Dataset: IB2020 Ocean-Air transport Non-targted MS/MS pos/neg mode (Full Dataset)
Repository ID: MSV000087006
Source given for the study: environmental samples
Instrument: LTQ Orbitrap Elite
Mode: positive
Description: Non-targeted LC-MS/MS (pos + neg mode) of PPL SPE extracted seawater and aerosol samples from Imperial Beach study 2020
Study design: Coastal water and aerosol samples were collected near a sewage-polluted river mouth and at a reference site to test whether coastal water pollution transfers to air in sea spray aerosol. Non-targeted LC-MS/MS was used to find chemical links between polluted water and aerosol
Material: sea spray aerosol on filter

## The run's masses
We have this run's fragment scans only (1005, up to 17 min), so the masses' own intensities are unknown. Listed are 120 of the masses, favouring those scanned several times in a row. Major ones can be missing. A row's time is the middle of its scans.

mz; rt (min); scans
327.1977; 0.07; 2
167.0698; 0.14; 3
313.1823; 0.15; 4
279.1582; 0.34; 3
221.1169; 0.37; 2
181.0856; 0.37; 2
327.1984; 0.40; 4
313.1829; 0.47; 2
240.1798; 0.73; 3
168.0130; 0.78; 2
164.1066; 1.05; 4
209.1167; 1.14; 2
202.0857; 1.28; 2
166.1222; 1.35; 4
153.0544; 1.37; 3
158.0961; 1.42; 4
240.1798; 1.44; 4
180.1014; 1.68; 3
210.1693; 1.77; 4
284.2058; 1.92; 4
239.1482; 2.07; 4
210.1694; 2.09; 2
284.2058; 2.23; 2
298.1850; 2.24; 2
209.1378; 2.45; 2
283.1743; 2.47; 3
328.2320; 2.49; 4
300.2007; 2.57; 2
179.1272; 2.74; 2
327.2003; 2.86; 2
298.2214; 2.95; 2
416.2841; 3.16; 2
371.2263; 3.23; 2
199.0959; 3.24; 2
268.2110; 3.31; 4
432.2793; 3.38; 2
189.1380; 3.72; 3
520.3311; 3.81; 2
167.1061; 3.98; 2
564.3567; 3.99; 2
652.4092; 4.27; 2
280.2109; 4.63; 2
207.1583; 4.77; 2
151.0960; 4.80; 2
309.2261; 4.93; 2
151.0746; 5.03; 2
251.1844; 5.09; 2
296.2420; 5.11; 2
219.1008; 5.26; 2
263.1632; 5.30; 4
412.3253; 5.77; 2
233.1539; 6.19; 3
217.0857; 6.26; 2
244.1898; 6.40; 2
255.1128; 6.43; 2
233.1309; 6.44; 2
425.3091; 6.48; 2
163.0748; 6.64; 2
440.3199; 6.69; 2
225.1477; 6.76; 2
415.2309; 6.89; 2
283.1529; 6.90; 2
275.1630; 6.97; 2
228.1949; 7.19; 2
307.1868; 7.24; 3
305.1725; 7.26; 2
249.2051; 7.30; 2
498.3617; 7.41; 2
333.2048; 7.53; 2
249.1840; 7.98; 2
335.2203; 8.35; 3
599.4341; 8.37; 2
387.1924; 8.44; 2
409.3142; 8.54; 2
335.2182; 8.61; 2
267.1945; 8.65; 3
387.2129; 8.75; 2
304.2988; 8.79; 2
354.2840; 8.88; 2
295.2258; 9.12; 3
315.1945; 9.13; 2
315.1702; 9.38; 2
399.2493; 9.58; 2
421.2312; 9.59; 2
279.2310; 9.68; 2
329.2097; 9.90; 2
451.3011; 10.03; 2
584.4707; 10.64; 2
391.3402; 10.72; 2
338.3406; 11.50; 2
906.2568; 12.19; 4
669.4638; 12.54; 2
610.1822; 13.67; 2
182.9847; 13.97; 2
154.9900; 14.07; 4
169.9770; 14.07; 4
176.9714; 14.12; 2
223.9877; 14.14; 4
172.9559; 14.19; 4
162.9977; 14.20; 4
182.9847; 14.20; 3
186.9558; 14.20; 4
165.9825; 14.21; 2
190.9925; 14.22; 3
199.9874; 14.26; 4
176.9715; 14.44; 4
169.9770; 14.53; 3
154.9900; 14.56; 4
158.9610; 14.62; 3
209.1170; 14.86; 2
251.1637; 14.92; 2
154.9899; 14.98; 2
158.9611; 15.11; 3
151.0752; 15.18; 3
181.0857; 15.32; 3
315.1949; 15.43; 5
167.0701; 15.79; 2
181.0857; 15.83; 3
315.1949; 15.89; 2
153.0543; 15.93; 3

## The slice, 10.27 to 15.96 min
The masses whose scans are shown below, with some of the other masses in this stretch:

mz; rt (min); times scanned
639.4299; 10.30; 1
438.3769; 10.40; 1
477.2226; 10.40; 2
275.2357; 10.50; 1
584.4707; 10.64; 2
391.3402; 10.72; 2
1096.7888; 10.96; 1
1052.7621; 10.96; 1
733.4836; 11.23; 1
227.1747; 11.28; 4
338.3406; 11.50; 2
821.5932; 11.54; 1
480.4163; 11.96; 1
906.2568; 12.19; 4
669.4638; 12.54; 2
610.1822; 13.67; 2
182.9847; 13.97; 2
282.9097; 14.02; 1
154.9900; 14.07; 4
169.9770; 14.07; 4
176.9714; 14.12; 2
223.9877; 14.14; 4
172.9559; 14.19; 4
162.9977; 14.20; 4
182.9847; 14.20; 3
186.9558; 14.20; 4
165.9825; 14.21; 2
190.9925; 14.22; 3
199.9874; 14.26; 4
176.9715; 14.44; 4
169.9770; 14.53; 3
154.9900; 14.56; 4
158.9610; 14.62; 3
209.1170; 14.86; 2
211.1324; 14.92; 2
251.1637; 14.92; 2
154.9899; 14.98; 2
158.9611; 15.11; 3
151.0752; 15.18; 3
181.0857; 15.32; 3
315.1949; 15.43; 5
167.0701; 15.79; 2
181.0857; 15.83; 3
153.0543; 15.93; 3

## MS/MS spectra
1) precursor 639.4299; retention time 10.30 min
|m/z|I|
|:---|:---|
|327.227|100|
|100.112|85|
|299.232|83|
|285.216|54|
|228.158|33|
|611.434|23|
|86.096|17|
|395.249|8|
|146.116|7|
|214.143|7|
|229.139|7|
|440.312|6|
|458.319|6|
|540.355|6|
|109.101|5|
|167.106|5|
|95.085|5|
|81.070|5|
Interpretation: Ion C33H59N4O8+, likely [M+H]+ of C33H58N4O8; structure open. (p = 0.97).
Assigned peaks: 611.434: C32H59N4O7+ (CO lost); 458.319: C23H44N3O6+; 327.227: C17H31N2O4+; 299.232: C16H31N2O3+; 285.216: C15H29N2O3+; 228.158: C12H22NO3+; 214.143: C11H20NO3+; 167.106: C10H15O2+; 146.116: C7H16NO2+; 109.101: C8H13+; 100.112: C6H14N+; 95.085: C7H11+; 86.096: C5H12N+; 81.070: C6H9+

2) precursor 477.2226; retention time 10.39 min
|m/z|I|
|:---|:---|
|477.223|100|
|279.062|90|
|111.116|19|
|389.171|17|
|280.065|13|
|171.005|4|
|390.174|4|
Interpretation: Tentatively CC(C)C(=O)OCC(C)(C)C(OC(=O)c1ccccc1C(=O)OCc1ccccc1)C(C)C or a related isomer (C27H34O6, [M+Na]+). (p = 0.56). Class: Benzene and substituted derivatives.
Assigned peaks: 477.223: C27H34NaO6+ (precursor); 389.171: C23H26NaO4+ (C4H8O2 lost); 279.062: C15H12NaO4+; 111.116: C8H15+

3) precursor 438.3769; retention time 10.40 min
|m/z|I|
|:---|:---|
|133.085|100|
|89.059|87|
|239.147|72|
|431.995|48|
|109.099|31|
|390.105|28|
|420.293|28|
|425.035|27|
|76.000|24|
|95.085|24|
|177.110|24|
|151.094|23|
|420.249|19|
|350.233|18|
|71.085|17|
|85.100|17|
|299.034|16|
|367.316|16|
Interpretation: Tentatively 2-[2-[2-[2-(2-tridecoxyethoxy)ethoxy]ethoxy]ethoxy]ethanol, CCCCCCCCCCCCCOCCOCCOCCOCCOCCO or a related isomer (C23H48O6, [M+NH4]+). (p = 0.50).
Assigned peaks: 239.147: C10H23O6+; 95.085: C7H11+; 85.100: C6H13+; 71.085: C5H11+
Structure candidates for C23H48O6 [M+NH4]+, most likely first: 2-[2-[2-[2-(2-tridecoxyethoxy)ethoxy]ethoxy]ethoxy]ethanol, CCCCCCCCCCCCCOCCOCCOCCOCCOCCO, p=0.35; CCCCCCCCC(CCCC)OCCOCCOCCOCCOCCO, p=0.06; not listed, p=0.59

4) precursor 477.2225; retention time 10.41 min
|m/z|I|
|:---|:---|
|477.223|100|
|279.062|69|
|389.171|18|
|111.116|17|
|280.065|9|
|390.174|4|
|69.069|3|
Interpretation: Tentatively CC(C)C(=O)OCC(C)(C)C(OC(=O)c1ccccc1C(=O)OCc1ccccc1)C(C)C or a related isomer (C27H34O6, [M+Na]+). (p = 0.56).
Assigned peaks: 477.223: C27H34NaO6+ (precursor); 389.171: C23H26NaO4+ (C4H8O2 lost); 279.062: C15H12NaO4+; 111.116: C8H15+; 69.069: C5H9+

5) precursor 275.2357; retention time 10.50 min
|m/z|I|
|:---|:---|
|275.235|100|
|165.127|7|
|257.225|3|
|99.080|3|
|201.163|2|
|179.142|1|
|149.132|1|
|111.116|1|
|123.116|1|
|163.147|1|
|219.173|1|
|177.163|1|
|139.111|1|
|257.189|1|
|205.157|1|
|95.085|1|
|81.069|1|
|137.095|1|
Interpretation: The ion is C19H31O+. (p = 1.00).
Assigned peaks: 275.235: C19H31O+ (precursor); 257.225: C19H29+ (H2O lost); 219.173: C15H23O+ (C4H8 lost); 205.157: C14H21O+ (C5H10 lost); 201.163: C15H21+ (C4H10O lost); 179.142: C12H19O+ (C7H12 lost); 177.163: C13H21+ (C6H10O lost); 165.127: C11H17O+; 163.147: C12H19+; 149.132: C11H17+; 139.111: C9H15O+; 137.095: C9H13O+; 123.116: C9H15+; 111.116: C8H15+; 99.080: C6H11O+; 95.085: C7H11+; 81.069: C6H9+

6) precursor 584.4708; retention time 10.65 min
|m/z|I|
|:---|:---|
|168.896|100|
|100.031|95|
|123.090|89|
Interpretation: The ion is C30H66NO9+. This scan alone may not settle the call.

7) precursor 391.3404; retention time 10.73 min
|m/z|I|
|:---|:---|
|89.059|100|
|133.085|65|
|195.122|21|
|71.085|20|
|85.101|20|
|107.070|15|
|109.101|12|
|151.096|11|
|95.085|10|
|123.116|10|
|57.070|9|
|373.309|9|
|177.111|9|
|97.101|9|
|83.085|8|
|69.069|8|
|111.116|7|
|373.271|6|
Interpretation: Tentatively 2-[2-[2-(2-tetradecoxyethoxy)ethoxy]ethoxy]ethanol, CCCCCCCCCCCCCCOCCOCCOCCOCCO or a related isomer (C22H46O5, [M+H]+). (p = 0.59).
Assigned peaks: 195.122: C8H19O5+; 151.096: C6H15O4+; 123.116: C9H15+; 111.116: C8H15+; 109.101: C8H13+; 107.070: C4H11O3+; 97.101: C7H13+; 95.085: C7H11+; 85.101: C6H13+; 83.085: C6H11+; 71.085: C5H11+; 69.069: C5H9+; 57.070: C4H9+

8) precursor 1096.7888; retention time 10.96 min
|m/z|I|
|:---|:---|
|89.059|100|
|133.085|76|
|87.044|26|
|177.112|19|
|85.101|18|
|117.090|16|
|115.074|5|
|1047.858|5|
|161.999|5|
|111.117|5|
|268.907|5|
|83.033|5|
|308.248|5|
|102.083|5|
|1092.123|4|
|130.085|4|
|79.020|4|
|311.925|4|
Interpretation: Tentatively CCCCCCCCCCCCCCCCOCCOCCOCCOCCOCCOCCOCCOCCOCCOCCOCCOCCOCCOCCOCCOCCOCCOCCOCCO or a related isomer (C54H110O20, [M+NH4]+). (p = 0.51).
Assigned peaks: 177.112: C8H17O4+; 133.085: C6H13O3+; 117.090: C6H13O2+; 115.074: C6H11O2+; 111.117: C8H15+; 89.059: C4H9O2+; 87.044: C4H7O2+; 85.101: C6H13+
Structure candidates for C54H110O20 [M+NH4]+, most likely first: CCCCCCCCCCCCCCCCOCCOCCOCCOCCOCCOCCOCCOCCOCCOCCOCCOCCOCCOCCOCCOCCOCCOCCOCCO, p=0.36; not listed, p=0.64

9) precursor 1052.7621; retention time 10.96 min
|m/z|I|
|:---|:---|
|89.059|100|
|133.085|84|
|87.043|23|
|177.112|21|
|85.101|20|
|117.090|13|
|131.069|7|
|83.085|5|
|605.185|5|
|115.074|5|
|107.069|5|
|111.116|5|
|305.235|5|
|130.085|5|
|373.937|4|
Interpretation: Tentatively CCCCCCCCCCCCCCCCOCCOCCOCCOCCOCCOCCOCCOCCOCCOCCOCCOCCOCCOCCOCCOCCOCCOCCO or a related isomer (C52H106O19, [M+NH4]+). (p = 0.66). Class: Organooxygen compounds.
Assigned peaks: 177.112: C8H17O4+; 133.085: C6H13O3+; 131.069: C6H11O3+; 117.090: C6H13O2+; 115.074: C6H11O2+; 111.116: C8H15+; 107.069: C4H11O3+; 89.059: C4H9O2+; 87.043: C4H7O2+; 85.101: C6H13+; 83.085: C6H11+

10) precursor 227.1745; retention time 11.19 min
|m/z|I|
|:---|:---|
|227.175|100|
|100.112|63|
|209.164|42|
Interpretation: [M+H]+ of C12H22N2O2; best candidate, uncertain: 1,8-diazacyclotetradecane-2,7-dione, O=C1CCCCC(=O)NCCCCCCN1. (p = 0.65).
Assigned peaks: 227.175: C12H23N2O2+ (precursor); 209.164: C12H21N2O+ (H2O lost); 100.112: C6H14N+
Structure candidates for C12H22N2O2 [M+H]+, most likely first: 1,8-diazacyclotetradecane-2,7-dione, O=C1CCCCC(=O)NCCCCCCN1, p=0.65; not listed, p=0.35

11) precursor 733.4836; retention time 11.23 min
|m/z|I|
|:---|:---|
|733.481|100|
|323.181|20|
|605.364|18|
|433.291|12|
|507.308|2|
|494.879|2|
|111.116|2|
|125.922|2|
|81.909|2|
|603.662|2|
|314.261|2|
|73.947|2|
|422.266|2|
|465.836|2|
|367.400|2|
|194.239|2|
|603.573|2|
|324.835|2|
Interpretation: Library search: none. Formula candidates: C46H69O5S+, score 0.10. Fragments with one fitting formula: 111.116 C8H15+.

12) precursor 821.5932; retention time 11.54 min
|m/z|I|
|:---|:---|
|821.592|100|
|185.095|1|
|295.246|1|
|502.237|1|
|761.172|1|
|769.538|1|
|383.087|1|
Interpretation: The ion is C42H86NaO13+. This ion alone may not settle the call.

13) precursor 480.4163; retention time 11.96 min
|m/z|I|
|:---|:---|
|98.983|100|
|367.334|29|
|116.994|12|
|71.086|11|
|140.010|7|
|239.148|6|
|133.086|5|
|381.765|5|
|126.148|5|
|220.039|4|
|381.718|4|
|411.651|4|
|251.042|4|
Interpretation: Tentative composition C26H59NO4P+. (p = 0.50).
Assigned peaks: 98.983: H4O4P+; 71.086: C5H11+

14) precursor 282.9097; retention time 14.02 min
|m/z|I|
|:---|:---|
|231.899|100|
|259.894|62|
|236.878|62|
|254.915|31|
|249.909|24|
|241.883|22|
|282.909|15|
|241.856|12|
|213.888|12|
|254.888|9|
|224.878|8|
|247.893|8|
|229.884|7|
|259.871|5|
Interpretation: Reads as inorganic or metal-containing ion. (p = 0.80)

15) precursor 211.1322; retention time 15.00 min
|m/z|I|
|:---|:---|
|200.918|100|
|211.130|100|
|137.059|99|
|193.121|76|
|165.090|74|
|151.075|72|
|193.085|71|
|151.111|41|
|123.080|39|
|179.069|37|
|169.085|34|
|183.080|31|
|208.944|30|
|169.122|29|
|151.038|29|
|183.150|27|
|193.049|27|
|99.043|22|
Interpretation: Ion C12H19O3+, likely [M+H]+ of C12H18O3; structure open. (p = 0.83).
Assigned peaks: 211.130: C12H19O3+ (precursor); 193.121: C12H17O2+ (H2O lost); 169.122: C10H17O2+ (C2H2O lost); 169.085: C9H13O3+ (C3H6 lost); 165.090: C10H13O2+ (C2H6O lost); 151.111: C10H15O+ (C2H4O2 lost); 151.075: C9H11O2+ (C3H8O lost); 137.059: C8H9O2+ (C4H10O lost); 123.080: C8H11O+ (C4H8O2 lost); 99.043: C5H7O2+

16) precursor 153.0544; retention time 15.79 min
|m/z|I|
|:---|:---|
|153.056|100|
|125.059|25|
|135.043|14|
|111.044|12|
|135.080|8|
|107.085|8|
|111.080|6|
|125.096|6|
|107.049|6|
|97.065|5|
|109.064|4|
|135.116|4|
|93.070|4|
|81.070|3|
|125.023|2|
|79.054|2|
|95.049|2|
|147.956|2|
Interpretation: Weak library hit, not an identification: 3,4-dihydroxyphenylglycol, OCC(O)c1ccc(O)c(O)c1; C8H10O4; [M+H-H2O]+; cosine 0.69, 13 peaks. Formula candidates: C8H9O3+, score 0.80. Assuming C8H9O3+: assigned product ions: 135.043 C8H7O2+, 125.059 C7H9O2+, 125.023 C6H5O3+, 111.044 C6H7O2+, 109.064 C7H9O+, 107.049 C7H7O+, 97.065 C6H9O+, 95.049 C6H7O+, 81.070 C6H9+, 79.054 C6H7+. Precursor loses H2O to 135.043, CO to 125.059, C2H2O to 111.044, CH2O2 to 107.049.

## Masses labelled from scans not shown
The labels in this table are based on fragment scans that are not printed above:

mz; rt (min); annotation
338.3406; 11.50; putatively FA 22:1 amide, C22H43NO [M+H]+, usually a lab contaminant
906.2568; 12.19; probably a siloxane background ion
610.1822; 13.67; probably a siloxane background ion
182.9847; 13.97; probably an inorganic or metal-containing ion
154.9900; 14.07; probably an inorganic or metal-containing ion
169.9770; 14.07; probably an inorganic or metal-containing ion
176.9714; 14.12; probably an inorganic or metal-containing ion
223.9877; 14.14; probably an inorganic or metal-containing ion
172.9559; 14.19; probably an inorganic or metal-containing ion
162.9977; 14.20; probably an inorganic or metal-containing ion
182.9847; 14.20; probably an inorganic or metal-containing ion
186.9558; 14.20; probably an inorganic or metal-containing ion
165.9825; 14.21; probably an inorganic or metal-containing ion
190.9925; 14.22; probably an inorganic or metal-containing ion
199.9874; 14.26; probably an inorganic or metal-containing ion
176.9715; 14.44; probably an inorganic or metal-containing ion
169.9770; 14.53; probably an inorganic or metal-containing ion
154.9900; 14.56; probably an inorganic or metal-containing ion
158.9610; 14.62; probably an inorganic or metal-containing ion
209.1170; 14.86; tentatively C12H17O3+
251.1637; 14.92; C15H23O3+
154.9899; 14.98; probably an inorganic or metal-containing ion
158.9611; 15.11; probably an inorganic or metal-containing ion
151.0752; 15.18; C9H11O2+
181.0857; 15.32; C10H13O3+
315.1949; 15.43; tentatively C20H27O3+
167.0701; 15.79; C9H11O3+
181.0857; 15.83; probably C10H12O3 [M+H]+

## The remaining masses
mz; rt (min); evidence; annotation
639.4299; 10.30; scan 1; probably C33H58N4O8 [M+H]+
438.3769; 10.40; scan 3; tentatively 2-[2-[2-[2-(2-tridecoxyethoxy)ethoxy]ethoxy]ethoxy]ethanol or an isomer, C23H48O6 [M+NH4]+, usually a lab contaminant
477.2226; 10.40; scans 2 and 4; tentatively CC(C)C(=O)OCC(C)(C)C(OC(=O)c1ccccc1C(=O)OCc1ccccc1)C(C)C or an isomer, C27H34O6 [M+Na]+, usually a lab contaminant
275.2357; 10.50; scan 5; C19H31O+
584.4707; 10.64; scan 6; probably C30H66NO9+, in a PEG-type series, so probably a contaminant
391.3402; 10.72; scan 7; tentatively 2-[2-[2-(2-tetradecoxyethoxy)ethoxy]ethoxy]ethanol or an isomer, C22H46O5 [M+H]+, usually a lab contaminant
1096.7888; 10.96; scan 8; tentatively CCCCCCCCCCCCCCCCOCCOCCOCCOCCOCCOCCOCCOCCOCCOCCOCCOCCOCCOCCOCCOCCOCCOCCOCCO or an isomer, C54H110O20 [M+NH4]+, usually a lab contaminant
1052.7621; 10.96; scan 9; tentatively CCCCCCCCCCCCCCCCOCCOCCOCCOCCOCCOCCOCCOCCOCCOCCOCCOCCOCCOCCOCCOCCOCCOCCO or an isomer, C52H106O19 [M+NH4]+, usually a lab contaminant
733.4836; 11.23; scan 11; no label
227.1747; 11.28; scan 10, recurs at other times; tentatively 1,8-diazacyclotetradecane-2,7-dione, C12H22N2O2 [M+H]+, usually a lab contaminant (perhaps background, or a peak's tail)
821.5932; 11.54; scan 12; probably C42H86NaO13+
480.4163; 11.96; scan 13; tentatively C26H59NO4P+
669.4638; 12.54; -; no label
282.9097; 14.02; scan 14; probably an inorganic or metal-containing ion
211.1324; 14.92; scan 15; probably C12H18O3 [M+H]+
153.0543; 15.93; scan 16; no label